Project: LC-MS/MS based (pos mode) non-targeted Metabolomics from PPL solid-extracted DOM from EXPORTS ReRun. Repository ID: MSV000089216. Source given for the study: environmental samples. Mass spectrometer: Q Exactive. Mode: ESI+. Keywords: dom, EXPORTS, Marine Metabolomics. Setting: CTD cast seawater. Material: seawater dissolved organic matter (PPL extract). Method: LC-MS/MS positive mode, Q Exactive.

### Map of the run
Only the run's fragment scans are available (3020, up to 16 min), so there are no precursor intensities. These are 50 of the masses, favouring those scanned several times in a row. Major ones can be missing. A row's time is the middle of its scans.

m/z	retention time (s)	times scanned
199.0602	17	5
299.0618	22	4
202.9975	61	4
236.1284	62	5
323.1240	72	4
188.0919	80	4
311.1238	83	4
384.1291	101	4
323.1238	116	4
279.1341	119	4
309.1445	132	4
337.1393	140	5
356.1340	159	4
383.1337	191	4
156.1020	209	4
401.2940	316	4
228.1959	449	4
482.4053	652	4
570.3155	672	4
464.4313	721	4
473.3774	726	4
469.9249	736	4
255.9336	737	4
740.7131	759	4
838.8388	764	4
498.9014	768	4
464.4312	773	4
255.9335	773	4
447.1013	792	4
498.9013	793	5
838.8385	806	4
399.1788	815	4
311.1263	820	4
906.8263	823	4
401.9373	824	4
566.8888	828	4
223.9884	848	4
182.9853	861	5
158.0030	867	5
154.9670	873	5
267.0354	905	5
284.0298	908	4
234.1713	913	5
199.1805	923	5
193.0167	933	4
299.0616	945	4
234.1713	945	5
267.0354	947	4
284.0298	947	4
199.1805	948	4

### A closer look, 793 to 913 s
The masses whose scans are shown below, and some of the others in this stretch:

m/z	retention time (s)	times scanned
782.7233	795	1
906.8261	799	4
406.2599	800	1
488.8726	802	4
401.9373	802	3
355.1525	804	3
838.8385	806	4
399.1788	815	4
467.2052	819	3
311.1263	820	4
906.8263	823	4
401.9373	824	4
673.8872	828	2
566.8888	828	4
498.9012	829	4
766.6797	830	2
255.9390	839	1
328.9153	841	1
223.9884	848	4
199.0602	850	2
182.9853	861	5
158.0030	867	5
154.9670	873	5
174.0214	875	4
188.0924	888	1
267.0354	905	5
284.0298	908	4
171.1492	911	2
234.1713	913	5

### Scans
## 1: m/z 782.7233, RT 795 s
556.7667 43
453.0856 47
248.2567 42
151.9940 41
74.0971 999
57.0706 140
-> Tentative composition C48H96NO6+. (p = 0.89).
Fragment ions: 57.0706 = C4H9+

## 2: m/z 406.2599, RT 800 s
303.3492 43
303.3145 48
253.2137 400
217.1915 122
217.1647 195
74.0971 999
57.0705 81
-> By mass alone: 74.0971 C4H12N+, 57.0705 C4H9+.

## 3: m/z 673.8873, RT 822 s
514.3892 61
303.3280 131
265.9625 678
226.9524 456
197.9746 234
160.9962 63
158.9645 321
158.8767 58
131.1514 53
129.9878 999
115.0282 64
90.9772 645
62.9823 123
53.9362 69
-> Likely inorganic or metal-containing ion. (p = 0.80)

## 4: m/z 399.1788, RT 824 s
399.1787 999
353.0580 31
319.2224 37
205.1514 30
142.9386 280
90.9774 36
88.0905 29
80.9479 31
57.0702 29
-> Losses from the precursor: SO3 to 319.2224. By mass alone: 57.0702 C4H9+.

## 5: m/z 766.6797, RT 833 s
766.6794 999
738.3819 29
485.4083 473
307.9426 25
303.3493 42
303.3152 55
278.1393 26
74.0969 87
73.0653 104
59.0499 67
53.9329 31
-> By mass alone: 74.0969 C4H12N+, 73.0653 C4H9O+.

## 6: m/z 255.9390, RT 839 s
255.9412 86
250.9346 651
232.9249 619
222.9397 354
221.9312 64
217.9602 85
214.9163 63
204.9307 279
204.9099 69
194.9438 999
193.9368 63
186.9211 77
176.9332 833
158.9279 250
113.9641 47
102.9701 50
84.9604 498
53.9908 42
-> Likely inorganic or metal-containing ion. (p = 0.80)

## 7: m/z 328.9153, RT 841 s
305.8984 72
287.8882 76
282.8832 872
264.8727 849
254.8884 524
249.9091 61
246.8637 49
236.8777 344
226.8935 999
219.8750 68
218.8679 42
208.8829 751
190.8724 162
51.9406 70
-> Likely inorganic or metal-containing ion. (p = 0.80)

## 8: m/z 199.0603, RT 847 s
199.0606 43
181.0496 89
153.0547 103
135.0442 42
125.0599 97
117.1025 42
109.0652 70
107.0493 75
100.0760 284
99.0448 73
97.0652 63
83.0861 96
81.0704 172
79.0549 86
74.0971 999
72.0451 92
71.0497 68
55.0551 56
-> The ion is C9H11O5+. Much of the strong signal is not assigned to this ion.

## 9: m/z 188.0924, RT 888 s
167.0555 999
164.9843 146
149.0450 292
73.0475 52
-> Likely siloxane background ion. (p = 0.95)

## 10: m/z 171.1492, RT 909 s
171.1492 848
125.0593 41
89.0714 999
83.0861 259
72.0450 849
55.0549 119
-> C9H19N2O+; most likely C9H18N2O as [M+H]+. No structure assigned. (p = 0.90).
Ranked candidates for C9H18N2O [M+H]+: 0.19 3-Cyclohexyl-1,1-dimethylurea, CN(C)C(=O)NC1CCCCC1; 0.81 something else
Fragment ions: 171.1492 = precursor; 89.0714 = C3H9N2O+ (C6H10 lost); 83.0861 = C6H11+ (C3H8N2O lost); 72.0450 = C3H6NO+ (C6H13N lost); 55.0549 = C4H7+

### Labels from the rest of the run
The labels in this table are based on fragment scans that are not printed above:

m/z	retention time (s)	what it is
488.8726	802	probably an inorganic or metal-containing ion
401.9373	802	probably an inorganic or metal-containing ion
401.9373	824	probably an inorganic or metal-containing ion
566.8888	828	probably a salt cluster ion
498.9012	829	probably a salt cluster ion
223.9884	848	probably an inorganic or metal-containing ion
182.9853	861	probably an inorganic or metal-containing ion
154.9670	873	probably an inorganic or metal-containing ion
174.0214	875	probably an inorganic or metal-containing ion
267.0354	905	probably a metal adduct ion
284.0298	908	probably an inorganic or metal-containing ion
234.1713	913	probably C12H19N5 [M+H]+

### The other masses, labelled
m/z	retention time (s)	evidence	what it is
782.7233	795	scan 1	tentatively C48H96NO6+
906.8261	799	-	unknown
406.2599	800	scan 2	unknown
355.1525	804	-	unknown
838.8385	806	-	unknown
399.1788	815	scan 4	unknown
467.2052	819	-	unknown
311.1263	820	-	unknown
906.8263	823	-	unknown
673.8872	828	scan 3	probably an inorganic or metal-containing ion
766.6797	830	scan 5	unknown
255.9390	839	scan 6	probably an inorganic or metal-containing ion
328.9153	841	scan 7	probably an inorganic or metal-containing ion
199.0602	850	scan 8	probably C9H11O5+ (the spectrum may be mixed)
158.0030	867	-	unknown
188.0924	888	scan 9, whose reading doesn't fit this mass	unknown
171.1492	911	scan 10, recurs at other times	probably C9H18N2O [M+H]+ (perhaps background, or a peak's tail)